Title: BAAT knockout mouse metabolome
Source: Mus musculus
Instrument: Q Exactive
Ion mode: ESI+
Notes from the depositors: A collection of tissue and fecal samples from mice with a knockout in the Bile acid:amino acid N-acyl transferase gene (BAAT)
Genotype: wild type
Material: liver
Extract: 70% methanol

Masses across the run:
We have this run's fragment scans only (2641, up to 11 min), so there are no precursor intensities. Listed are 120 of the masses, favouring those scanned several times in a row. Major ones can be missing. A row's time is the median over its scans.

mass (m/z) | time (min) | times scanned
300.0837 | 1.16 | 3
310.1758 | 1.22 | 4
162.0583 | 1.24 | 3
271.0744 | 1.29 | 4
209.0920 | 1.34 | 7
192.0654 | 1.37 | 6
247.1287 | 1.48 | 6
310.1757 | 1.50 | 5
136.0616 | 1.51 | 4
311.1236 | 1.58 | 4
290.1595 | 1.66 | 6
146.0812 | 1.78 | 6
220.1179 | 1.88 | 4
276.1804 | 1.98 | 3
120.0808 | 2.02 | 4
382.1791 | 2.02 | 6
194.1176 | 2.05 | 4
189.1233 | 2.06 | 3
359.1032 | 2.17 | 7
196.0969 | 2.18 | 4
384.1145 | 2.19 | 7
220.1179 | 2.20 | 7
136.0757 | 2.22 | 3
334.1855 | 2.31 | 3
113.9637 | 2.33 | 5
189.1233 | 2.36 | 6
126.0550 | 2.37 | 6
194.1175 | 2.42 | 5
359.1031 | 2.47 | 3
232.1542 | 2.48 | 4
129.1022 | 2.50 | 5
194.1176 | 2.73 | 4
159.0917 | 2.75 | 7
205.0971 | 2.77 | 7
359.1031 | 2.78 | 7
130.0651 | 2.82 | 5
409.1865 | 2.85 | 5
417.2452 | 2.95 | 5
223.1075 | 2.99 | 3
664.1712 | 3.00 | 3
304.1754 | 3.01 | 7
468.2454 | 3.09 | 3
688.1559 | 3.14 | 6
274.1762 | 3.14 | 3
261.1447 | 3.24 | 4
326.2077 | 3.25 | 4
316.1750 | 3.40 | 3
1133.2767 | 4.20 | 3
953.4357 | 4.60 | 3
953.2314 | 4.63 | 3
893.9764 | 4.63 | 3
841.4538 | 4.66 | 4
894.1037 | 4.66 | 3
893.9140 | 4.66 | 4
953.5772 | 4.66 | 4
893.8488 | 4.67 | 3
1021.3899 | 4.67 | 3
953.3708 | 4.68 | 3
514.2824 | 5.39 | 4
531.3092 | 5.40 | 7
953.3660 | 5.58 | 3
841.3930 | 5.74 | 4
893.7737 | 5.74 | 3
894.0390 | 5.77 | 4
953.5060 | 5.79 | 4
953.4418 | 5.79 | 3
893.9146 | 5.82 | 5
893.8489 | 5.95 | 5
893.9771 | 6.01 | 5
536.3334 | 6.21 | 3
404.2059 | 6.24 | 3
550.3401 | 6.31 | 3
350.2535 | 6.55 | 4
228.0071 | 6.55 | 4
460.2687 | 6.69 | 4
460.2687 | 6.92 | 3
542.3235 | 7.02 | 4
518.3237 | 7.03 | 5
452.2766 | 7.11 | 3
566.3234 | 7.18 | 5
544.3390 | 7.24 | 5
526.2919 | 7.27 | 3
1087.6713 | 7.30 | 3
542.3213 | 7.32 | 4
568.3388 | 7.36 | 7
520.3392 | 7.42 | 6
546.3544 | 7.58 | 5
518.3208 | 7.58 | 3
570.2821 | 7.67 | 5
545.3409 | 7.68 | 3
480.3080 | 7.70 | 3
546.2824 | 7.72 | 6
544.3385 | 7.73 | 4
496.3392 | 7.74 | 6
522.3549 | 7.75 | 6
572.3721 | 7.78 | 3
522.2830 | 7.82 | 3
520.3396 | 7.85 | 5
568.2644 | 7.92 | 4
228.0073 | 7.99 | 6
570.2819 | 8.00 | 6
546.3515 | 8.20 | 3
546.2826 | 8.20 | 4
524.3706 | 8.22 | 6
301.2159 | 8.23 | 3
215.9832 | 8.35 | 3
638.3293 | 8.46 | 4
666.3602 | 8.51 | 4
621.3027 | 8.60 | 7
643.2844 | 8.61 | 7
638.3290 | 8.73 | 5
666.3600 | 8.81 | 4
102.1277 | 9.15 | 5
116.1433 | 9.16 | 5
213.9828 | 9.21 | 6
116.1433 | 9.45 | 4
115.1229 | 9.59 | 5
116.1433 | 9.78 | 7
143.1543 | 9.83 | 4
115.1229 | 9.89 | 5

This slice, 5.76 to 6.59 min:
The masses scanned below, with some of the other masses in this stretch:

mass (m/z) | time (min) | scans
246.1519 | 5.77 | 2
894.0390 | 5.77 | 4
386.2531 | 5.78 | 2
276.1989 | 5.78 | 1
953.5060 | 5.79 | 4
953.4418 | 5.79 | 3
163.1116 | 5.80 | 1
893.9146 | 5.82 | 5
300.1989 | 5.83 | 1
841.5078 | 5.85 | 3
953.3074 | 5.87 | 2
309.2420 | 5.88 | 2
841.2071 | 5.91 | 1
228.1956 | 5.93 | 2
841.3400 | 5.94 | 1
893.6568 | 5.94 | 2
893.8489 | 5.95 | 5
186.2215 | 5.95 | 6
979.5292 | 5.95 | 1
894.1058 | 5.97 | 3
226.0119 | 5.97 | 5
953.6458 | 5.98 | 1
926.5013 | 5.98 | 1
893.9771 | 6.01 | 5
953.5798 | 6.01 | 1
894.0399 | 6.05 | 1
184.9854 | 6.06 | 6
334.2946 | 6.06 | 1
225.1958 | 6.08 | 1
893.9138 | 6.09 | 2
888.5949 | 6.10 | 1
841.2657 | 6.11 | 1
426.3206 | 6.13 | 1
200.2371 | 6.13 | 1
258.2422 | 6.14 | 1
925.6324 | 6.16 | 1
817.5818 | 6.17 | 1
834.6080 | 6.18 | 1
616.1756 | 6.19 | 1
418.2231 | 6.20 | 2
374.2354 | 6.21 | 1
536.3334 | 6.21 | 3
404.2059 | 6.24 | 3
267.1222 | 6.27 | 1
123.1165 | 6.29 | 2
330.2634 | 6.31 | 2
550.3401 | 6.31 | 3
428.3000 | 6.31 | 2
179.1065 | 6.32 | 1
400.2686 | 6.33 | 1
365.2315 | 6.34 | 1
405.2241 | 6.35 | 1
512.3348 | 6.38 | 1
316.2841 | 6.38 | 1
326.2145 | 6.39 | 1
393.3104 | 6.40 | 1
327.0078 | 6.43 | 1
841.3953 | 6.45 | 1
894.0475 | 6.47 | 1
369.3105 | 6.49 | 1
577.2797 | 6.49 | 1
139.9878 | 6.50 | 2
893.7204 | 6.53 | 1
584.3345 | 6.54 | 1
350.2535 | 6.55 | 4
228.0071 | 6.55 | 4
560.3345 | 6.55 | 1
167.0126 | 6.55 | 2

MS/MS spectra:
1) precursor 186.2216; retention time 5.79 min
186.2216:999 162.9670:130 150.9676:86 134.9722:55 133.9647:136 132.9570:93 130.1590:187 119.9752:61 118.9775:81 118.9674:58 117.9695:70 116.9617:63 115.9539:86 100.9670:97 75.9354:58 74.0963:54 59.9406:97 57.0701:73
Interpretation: Composition C12H28N+; not identified further.

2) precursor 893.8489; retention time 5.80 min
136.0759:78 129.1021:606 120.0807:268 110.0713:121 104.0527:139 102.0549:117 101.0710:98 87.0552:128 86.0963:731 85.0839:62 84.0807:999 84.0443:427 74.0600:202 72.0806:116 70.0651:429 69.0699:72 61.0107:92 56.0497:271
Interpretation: By mass alone: 136.0759 C8H10NO+, 129.1021 C6H13N2O+, 120.0807 C8H10N+, 110.0713 C5H8N3+, 102.0549 C4H8NO2+, 101.0710 C4H9N2O+, 87.0552 C3H7N2O+, 86.0963 C5H12N+, 84.0807 C5H10N+, 84.0443 C4H6NO+, 74.0600 C3H8NO+, 72.0806 C4H10N+, 70.0651 C4H8N+, 69.0699 C5H9+, 56.0497 C3H6N+. Formula: undetermined. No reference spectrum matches.

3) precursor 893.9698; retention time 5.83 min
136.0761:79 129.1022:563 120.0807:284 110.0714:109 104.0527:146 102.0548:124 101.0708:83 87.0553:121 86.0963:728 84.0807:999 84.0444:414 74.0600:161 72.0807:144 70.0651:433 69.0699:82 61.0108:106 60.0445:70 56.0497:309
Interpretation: By mass alone: 136.0761 C8H10NO+, 129.1022 C6H13N2O+, 120.0807 C8H10N+, 110.0714 C5H8N3+, 102.0548 C4H8NO2+, 101.0708 C4H9N2O+, 87.0553 C3H7N2O+, 86.0963 C5H12N+, 84.0807 C5H10N+, 84.0444 C4H6NO+, 74.0600 C3H8NO+, 72.0807 C4H10N+, 70.0651 C4H8N+, 69.0699 C5H9+, 60.0445 C2H6NO+, 56.0497 C3H6N+. Formula: undetermined. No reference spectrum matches.

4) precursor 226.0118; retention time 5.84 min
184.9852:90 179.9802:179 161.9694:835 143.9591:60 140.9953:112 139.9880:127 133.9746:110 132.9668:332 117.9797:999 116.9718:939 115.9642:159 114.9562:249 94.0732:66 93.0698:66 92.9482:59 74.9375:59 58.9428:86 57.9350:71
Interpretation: Reads as inorganic or metal-containing ion. Estimated probability 0.80.

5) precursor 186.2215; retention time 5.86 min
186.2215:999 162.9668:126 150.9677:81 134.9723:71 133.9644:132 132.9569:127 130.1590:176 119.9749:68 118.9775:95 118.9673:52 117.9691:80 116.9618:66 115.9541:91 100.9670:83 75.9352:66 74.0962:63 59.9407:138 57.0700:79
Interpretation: Composition C12H28N+; not identified further.

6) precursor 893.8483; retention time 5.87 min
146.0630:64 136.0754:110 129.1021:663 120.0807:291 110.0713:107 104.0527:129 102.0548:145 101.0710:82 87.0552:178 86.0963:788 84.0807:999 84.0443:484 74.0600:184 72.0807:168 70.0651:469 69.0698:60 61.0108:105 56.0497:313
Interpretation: By mass alone: 136.0754 C8H10NO+, 129.1021 C6H13N2O+, 120.0807 C8H10N+, 110.0713 C5H8N3+, 102.0548 C4H8NO2+, 101.0710 C4H9N2O+, 87.0552 C3H7N2O+, 86.0963 C5H12N+, 84.0807 C5H10N+, 84.0443 C4H6NO+, 74.0600 C3H8NO+, 72.0807 C4H10N+, 70.0651 C4H8N+, 69.0698 C5H9+, 56.0497 C3H6N+. Formula: undetermined. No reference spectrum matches.

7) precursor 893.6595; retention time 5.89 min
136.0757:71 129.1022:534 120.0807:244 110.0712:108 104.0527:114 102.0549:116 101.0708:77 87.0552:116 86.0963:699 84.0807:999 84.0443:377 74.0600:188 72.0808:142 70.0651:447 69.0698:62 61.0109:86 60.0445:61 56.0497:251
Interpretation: Tentative composition C52H90N2NaO8+. Another ion of the same compound would help confirm this. Estimated probability 0.53.
Peak formulas, by exact mass: 56.0497 = C3H6N+; 60.0445 = C2H6NO+; 69.0698 = C5H9+; 70.0651 = C4H8N+; 72.0808 = C4H10N+; 74.0600 = C3H8NO+; 84.0443 = C4H6NO+; 84.0807 = C5H10N+; 86.0963 = C5H12N+; 87.0552 = C3H7N2O+; 101.0708 = C4H9N2O+; 102.0549 = C4H8NO2+; 120.0807 = C8H10N+; 129.1022 = C6H13N2O+; 136.0757 = C8H10NO+

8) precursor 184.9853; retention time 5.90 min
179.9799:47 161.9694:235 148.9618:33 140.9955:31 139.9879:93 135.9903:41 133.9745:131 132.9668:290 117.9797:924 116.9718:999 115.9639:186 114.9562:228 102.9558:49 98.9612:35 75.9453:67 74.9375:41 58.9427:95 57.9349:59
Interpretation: Reads as inorganic or metal-containing ion. Estimated probability 0.80.

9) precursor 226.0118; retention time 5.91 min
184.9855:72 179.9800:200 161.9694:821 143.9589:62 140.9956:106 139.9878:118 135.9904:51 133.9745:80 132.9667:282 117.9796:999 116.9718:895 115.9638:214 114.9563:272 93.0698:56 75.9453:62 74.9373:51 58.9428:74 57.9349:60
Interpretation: Reads as inorganic or metal-containing ion. Estimated probability 0.80.

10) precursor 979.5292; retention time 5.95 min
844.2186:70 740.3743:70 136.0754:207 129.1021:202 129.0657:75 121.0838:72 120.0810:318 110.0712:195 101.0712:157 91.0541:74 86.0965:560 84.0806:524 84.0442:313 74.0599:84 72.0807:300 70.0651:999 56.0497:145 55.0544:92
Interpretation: By mass alone: 136.0754 C8H10NO+, 129.1021 C6H13N2O+, 129.0657 C5H9N2O2+, 120.0810 C8H10N+, 110.0712 C5H8N3+, 101.0712 C4H9N2O+, 91.0541 C7H7+, 86.0965 C5H12N+, 84.0806 C5H10N+, 84.0442 C4H6NO+, 74.0599 C3H8NO+, 72.0807 C4H10N+, 70.0651 C4H8N+, 56.0497 C3H6N+, 55.0544 C4H7+. Formula: undetermined. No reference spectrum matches.

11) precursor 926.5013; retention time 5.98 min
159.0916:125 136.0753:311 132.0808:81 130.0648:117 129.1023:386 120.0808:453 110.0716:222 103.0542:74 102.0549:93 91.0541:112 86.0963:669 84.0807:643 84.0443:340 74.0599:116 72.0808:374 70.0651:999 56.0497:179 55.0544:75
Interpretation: By mass alone: 159.0916 C10H11N2+, 132.0808 C9H10N+, 130.0648 C9H8N+, 129.1023 C6H13N2O+, 120.0808 C8H10N+, 103.0542 C8H7+, 102.0549 C4H8NO2+, 91.0541 C7H7+, 86.0963 C5H12N+, 84.0807 C5H10N+, 84.0443 C4H6NO+, 74.0599 C3H8NO+, 72.0808 C4H10N+, 70.0651 C4H8N+, 56.0497 C3H6N+, 55.0544 C4H7+. Formula: undetermined. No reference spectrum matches.

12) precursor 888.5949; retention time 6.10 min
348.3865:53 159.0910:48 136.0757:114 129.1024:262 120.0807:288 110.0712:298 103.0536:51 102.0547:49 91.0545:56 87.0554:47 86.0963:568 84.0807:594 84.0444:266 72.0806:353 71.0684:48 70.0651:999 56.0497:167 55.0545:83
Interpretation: By mass alone: 136.0757 C8H10NO+, 129.1024 C6H13N2O+, 120.0807 C8H10N+, 110.0712 C5H8N3+, 103.0536 C8H7+, 91.0545 C7H7+, 86.0963 C5H12N+, 84.0807 C5H10N+, 84.0444 C4H6NO+, 72.0806 C4H10N+, 70.0651 C4H8N+, 56.0497 C3H6N+, 55.0545 C4H7+. Formula: undetermined. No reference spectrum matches.

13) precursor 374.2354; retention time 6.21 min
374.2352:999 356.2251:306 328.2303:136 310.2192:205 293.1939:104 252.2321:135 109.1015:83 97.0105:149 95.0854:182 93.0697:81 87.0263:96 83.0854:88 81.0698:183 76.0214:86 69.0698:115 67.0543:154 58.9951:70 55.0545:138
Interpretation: Likely formula C19H35NO4S ([M+H]+, ion C19H36NO4S+). Estimated probability 0.91.
Possible structures for C19H35NO4S [M+H]+ (probability): O=C(O)CCCCCCCCCCCCCCC1NC(C(=O)O)CS1 (in silico), p=14%; O=C(O)CCCCCCCCCCCCC=CCNC(CS)C(=O)O (in silico), p=4%; CC(CCCCCCCCCCCCC(=O)O)C1NC(C(=O)O)CS1 (in silico), p=3%; not listed, p=79%
Peak formulas, by exact mass: 55.0545 = C4H7+; 58.9951 = C2H3S+; 67.0543 = C5H7+; 69.0698 = C5H9+; 76.0214 = C2H6NS+; 81.0698 = C6H9+; 83.0854 = C6H11+; 87.0263 = C4H7S+; 93.0697 = C7H9+; 95.0854 = C7H11+; 97.0105 = C5H5S+; 109.1015 = C8H13+; 252.2321 = C16H30NO+ (loss of C3H6O3S); 293.1939 = C18H29OS+; 310.2192 = C18H32NOS+ (loss of CH2O2 + H2O); 328.2303 = C18H34NO2S+ (loss of CH2O2); 356.2251 = C19H34NO3S+ (loss of H2O); 374.2352 = C19H36NO4S+ (precursor)

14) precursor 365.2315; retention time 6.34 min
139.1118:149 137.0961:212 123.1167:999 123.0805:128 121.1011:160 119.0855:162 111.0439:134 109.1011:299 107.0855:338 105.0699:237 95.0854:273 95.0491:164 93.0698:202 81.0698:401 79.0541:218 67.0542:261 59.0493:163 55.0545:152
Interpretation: Composition C21H33O5+; not identified further. Estimated probability 0.99.
Peak formulas, by exact mass: 55.0545 = C4H7+; 59.0493 = C3H7O+; 67.0542 = C5H7+; 79.0541 = C6H7+; 81.0698 = C6H9+; 93.0698 = C7H9+; 95.0491 = C6H7O+; 95.0854 = C7H11+; 105.0699 = C8H9+; 107.0855 = C8H11+; 109.1011 = C8H13+; 111.0439 = C6H7O2+; 119.0855 = C9H11+; 121.1011 = C9H13+; 123.0805 = C8H11O+; 123.1167 = C9H15+; 137.0961 = C9H13O+; 139.1118 = C9H15O+

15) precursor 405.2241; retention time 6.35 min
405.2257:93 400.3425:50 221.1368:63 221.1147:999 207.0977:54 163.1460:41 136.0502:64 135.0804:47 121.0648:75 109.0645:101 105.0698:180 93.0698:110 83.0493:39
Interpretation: Tentative composition C21H34NaO6+. Estimated probability 0.66.
Possible structures for C21H34O6 [M+Na]+ (probability): Dimeric dinactin, CCC1CC2CCC(O2)C(C)C(=O)OC(C)CC2CCC(O2)C(C)C(=O)O1, p=28%; not listed, p=72%
Peak formulas, by exact mass: 93.0698 = C7H9+; 105.0698 = C8H9+; 109.0645 = C7H9O+; 121.0648 = C8H9O+; 135.0804 = C9H11O+; 221.1147 = C11H18NaO3+ (loss of C10H16O3); 405.2257 = C21H34NaO6+ (precursor)

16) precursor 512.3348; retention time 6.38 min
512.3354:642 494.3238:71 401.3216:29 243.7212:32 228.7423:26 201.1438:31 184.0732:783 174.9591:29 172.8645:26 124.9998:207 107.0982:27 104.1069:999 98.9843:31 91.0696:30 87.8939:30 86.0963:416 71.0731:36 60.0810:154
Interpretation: A weak lead: LPC 16:0;O, C24H50NO8P, [M+H]+. Estimated probability 0.97.
Peak formulas, by exact mass: 60.0810 = C3H10N+; 86.0963 = C5H12N+; 104.1069 = C5H14NO+; 124.9998 = C2H6O4P+; 184.0732 = C5H15NO4P+; 494.3238 = C24H49NO7P+ (loss of H2O); 512.3354 = C24H51NO8P+ (precursor)

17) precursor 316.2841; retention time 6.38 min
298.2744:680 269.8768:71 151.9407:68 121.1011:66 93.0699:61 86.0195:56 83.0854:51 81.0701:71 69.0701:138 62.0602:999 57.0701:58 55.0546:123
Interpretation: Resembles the [M+H]+ spectrum of 3-hydroxyhexadecanoyl glycine (CCCCCCCCCCCCCC(O)CC(=O)NCC(=O)O, m/z 330.2639); the precursor differs by +H2 -O. So [M+H]+ of C18H37NO3. The scaffold is a hypothesis.
Peak formulas, by exact mass: 55.0546 = C4H7+; 57.0701 = C4H9+; 62.0602 = C2H8NO+; 69.0701 = C5H9+; 81.0701 = C6H9+; 83.0854 = C6H11+; 93.0699 = C7H9+; 121.1011 = C9H13+; 298.2744 = C18H36NO2+ (loss of H2O)

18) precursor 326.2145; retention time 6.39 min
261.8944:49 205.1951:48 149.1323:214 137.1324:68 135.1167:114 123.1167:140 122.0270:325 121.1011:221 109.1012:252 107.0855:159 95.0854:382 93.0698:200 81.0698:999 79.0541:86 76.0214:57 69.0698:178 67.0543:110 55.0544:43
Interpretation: Likely S-farnesylcysteine, CC(C)=CCCC(C)=CCCC(C)=CCSCC(N)C(=O)O (C18H31NO2S, [M+H]+). Estimated probability 0.70. Class: Prenol lipids.
Possible structures for C18H31NO2S [M+H]+ (probability): S-farnesylcysteine, CC(C)=CCCC(C)=CCCC(C)=CCSCC(N)C(=O)O, p=70%; CC(C)=CCCC(C)=CCCC(C)=CCNC(CS)C(=O)O, p=8%; not listed, p=22%
Peak formulas, by exact mass: 55.0544 = C4H7+ from *C=C(C)C; 67.0543 = C5H7+; 69.0698 = C5H9+ from *CC=C(C)C; 76.0214 = C2H6NS+; 79.0541 = C6H7+; 81.0698 = C6H9+; 93.0698 = C7H9+; 95.0854 = C7H11+; 107.0855 = C8H11+; 109.1012 = C8H13+; 121.1011 = C9H13+; 122.0270 = C3H8NO2S+; 123.1167 = C9H15+ from *C=C(C)CCC=C(C)C; 135.1167 = C10H15+ (loss of C8H17NO2S); 137.1324 = C10H17+ from *CC=C(C)CCC=C(C)C; 149.1323 = C11H17+ (loss of C7H15NO2S); 205.1951 = C15H25+ from *CC=C(C)CCC=C(C)CCC=C(C)C

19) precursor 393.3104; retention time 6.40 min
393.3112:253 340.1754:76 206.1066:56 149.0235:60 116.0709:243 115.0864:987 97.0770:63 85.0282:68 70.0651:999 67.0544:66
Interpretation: Composition C23H41N2O3+; not identified further. Estimated probability 0.99.
Peak formulas, by exact mass: 67.0544 = C5H7+; 70.0651 = C4H8N+; 85.0282 = C4H5O2+; 115.0864 = C5H11N2O+; 116.0709 = C5H10NO2+; 149.0235 = C8H5O3+; 393.3112 = C23H41N2O3+ (precursor)

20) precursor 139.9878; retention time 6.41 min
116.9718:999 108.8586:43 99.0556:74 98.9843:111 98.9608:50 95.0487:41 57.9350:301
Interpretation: Reads as inorganic or metal-containing ion. This scan alone may not settle the call. Estimated probability 0.78.

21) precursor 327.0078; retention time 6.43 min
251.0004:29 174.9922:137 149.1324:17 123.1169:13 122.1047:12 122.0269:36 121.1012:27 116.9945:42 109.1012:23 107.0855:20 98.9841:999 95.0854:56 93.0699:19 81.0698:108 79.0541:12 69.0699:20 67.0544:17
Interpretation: Tentative composition C9H19Cl3O4P+. Estimated probability 0.82.
Peak formulas, by exact mass: 81.0698 = C6H9+; 95.0854 = C7H11+

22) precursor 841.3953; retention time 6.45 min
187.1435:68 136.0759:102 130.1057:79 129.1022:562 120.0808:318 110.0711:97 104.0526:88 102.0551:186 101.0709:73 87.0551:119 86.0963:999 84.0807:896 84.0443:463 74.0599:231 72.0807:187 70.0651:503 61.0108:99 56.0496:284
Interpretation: By mass alone: 136.0759 C8H10NO+, 129.1022 C6H13N2O+, 120.0808 C8H10N+, 110.0711 C5H8N3+, 102.0551 C4H8NO2+, 101.0709 C4H9N2O+, 87.0551 C3H7N2O+, 86.0963 C5H12N+, 84.0807 C5H10N+, 84.0443 C4H6NO+, 74.0599 C3H8NO+, 72.0807 C4H10N+, 70.0651 C4H8N+, 56.0496 C3H6N+. Formula: undetermined. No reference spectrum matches.

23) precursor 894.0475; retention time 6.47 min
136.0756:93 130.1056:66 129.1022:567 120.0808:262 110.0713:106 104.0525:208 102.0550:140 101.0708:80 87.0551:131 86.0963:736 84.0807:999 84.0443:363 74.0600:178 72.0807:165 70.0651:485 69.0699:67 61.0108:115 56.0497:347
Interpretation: By mass alone: 136.0756 C8H10NO+, 129.1022 C6H13N2O+, 120.0808 C8H10N+, 110.0713 C5H8N3+, 102.0550 C4H8NO2+, 101.0708 C4H9N2O+, 87.0551 C3H7N2O+, 86.0963 C5H12N+, 84.0807 C5H10N+, 84.0443 C4H6NO+, 74.0600 C3H8NO+, 72.0807 C4H10N+, 70.0651 C4H8N+, 69.0699 C5H9+, 56.0497 C3H6N+. Formula: undetermined. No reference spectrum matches.

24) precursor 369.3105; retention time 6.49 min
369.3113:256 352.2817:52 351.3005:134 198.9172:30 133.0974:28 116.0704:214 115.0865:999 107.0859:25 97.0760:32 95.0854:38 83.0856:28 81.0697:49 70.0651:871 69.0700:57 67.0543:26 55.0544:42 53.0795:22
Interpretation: Likely formula C21H40N2O3 ([M+H]+, ion C21H41N2O3+). Estimated probability 0.81.
Peak formulas, by exact mass: 55.0544 = C4H7+; 69.0700 = C5H9+; 70.0651 = C4H8N+; 81.0697 = C6H9+; 115.0865 = C5H11N2O+; 116.0704 = C5H10NO2+; 351.3005 = C21H39N2O2+ (loss of H2O); 369.3113 = C21H41N2O3+ (precursor)

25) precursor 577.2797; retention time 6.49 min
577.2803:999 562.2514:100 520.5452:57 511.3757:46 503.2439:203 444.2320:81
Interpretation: Tentative composition C35H37N4O4+. Estimated probability 0.89.
Possible structures (probability): C=CC1=C(C)c2cc3[nH]c(cc4nc(cc5[nH]c(cc1[n+]2[CH2-])c(C)c5C=C)C(C)=C4CCC(=O)O)c(CCC(=O)O)c3C as [M+H]+, p=33%; C=CC1=C(C)c2cc3[nH]c(cc4[n+]([CH2-])c(cc5[nH]c(cc1n2)c(C)c5C=C)C(C)=C4CCC(=O)O)c(CCC(=O)O)c3C as [M+H]+, p=12%; C=Cc1c(C)c2cc3c(C=C)c(C)c(cc4nc(cc5nc(cc1[nH]2)C(C)=C5CCC(=O)O)C(CCC(=O)O)=C4C)n3C as [M+H]+, p=11%; C=CC1=C(C)c2cc3nc(cc4[nH]c(cc5[nH]c(cc1[n+]2C)c(C)c5C=C)c(C)c4CCC(=O)O)C(CCC(=O)O)=C3C as [M]+, p=5%; not listed, p=39%
Peak formulas, by exact mass: 444.2320 = C32H30NO+ (loss of C3H7N3O3); 503.2439 = C32H31N4O2+ (loss of C3H6O2); 577.2803 = C35H37N4O4+ (precursor)

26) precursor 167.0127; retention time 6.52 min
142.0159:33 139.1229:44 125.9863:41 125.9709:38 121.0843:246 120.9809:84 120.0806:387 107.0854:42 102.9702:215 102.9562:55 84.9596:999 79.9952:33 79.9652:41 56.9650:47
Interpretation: Likely calcium adduct ion: CaC5H7N2O2+. Estimated probability 0.86.

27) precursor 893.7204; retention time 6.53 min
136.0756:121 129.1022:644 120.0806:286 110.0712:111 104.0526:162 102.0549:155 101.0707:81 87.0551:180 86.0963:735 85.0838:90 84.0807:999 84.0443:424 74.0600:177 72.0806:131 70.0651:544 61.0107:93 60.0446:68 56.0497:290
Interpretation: By mass alone: 136.0756 C8H10NO+, 129.1022 C6H13N2O+, 120.0806 C8H10N+, 110.0712 C5H8N3+, 102.0549 C4H8NO2+, 101.0707 C4H9N2O+, 87.0551 C3H7N2O+, 86.0963 C5H12N+, 84.0807 C5H10N+, 84.0443 C4H6NO+, 74.0600 C3H8NO+, 72.0806 C4H10N+, 70.0651 C4H8N+, 60.0446 C2H6NO+, 56.0497 C3H6N+. Formula: undetermined. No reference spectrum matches.

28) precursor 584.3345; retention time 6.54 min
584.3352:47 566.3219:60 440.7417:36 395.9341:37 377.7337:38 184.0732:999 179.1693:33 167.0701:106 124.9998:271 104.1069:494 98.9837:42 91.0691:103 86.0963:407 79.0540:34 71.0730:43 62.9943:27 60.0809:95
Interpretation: A weak lead: LPC 22:6;O, C30H50NO8P, [M+H]+. Estimated probability 0.58.
Peak formulas, by exact mass: 60.0809 = C3H10N+; 86.0963 = C5H12N+; 98.9837 = H4O4P+; 104.1069 = C5H14NO+; 124.9998 = C2H6O4P+; 167.0701 = C9H11O3+; 184.0732 = C5H15NO4P+; 566.3219 = C30H49NO7P+ (loss of H2O); 584.3352 = C30H51NO8P+ (precursor)

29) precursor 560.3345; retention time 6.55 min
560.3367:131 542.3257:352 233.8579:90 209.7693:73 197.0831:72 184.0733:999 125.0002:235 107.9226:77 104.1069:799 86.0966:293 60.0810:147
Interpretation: Likely formula C28H50NO8P ([M+H]+, ion C28H51NO8P+). Estimated probability 0.97.
Peak formulas, by exact mass: 60.0810 = C3H10N+; 86.0966 = C5H12N+; 104.1069 = C5H14NO+; 125.0002 = C2H6O4P+; 184.0733 = C5H15NO4P+; 542.3257 = C28H49NO7P+ (loss of H2O); 560.3367 = C28H51NO8P+ (precursor)

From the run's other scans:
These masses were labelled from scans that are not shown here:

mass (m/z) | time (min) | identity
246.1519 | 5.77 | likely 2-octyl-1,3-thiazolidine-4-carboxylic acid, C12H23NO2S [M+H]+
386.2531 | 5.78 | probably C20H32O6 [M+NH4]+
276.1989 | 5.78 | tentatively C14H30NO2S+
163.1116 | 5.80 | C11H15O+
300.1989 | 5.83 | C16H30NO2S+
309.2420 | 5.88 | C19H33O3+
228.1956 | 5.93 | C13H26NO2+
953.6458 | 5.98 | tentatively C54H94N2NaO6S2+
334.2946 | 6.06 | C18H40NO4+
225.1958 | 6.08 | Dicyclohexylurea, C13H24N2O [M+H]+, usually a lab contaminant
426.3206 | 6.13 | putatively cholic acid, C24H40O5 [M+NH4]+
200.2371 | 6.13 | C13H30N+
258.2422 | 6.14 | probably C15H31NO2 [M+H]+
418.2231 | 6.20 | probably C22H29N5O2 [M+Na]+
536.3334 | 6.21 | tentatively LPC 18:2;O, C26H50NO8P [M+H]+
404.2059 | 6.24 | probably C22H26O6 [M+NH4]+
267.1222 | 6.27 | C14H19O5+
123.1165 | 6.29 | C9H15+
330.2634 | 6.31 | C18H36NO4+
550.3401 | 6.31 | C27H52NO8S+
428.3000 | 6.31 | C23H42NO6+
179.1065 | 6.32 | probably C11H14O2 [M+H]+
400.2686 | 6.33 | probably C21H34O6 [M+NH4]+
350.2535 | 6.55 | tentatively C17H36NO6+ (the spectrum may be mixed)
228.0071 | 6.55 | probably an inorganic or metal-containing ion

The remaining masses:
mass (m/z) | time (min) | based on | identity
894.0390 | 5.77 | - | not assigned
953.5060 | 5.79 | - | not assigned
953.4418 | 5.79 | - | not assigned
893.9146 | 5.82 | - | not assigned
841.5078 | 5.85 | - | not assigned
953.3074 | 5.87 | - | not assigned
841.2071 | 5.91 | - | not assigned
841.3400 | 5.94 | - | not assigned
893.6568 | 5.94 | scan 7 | tentatively C52H90N2NaO8+
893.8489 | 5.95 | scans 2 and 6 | not assigned
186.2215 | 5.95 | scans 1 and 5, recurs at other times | probably C12H28N+ (perhaps background, or a peak's tail)
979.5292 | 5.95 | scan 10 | not assigned
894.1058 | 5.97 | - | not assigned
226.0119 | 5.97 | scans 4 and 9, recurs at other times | probably an inorganic or metal-containing ion (perhaps background, or a peak's tail)
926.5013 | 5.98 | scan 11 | not assigned
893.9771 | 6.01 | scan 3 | not assigned
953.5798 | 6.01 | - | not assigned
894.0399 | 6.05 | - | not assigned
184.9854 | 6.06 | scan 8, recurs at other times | probably an inorganic or metal-containing ion (perhaps background, or a peak's tail)
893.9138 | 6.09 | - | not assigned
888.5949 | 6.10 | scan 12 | not assigned
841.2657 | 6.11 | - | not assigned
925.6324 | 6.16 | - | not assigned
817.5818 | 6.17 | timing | probably [2M+H]+ of the molecule that gives 426.3206 (putatively cholic acid)
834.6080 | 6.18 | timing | probably [2M+NH4]+ of the molecule that gives 426.3206 (putatively cholic acid)
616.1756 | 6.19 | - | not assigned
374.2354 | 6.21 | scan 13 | probably C19H35NO4S [M+H]+
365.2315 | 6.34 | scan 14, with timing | probably [M+H-H2O]+ of the molecule that gives 400.2686 (C21H34O6)
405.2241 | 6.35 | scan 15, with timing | probably [M+Na]+ of the molecule that gives 400.2686 (C21H34O6)
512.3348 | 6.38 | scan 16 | tentatively LPC 16:0;O, C24H50NO8P [M+H]+
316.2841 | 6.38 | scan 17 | probably C18H37NO3 [M+H]+
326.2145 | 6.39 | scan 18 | likely S-farnesylcysteine, C18H31NO2S [M+H]+
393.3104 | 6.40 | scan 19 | C23H41N2O3+
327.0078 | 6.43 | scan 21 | tentatively C9H19Cl3O4P+
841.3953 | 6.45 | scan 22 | not assigned
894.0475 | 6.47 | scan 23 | not assigned
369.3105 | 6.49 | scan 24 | probably C21H40N2O3 [M+H]+
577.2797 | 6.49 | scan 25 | tentatively C35H37N4O4+
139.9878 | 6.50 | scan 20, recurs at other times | probably an inorganic or metal-containing ion (perhaps background, or a peak's tail)
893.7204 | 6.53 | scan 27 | not assigned
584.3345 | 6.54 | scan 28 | tentatively LPC 22:6;O, C30H50NO8P [M+H]+
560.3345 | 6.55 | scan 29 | probably C28H50NO8P [M+H]+
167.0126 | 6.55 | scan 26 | probably a calcium adduct ion

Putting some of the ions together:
- At 6.13 min, 3 masses probably come from one molecule, putatively cholic acid (C24H40O5): 426.3206 [M+NH4]+, 817.5818 [2M+H]+ and 834.6080 [2M+NH4]+.
- At 6.33 min, 3 masses probably come from one molecule, C21H34O6: 400.2686 [M+NH4]+, 405.2241 [M+Na]+ and 365.2315 [M+H-H2O]+.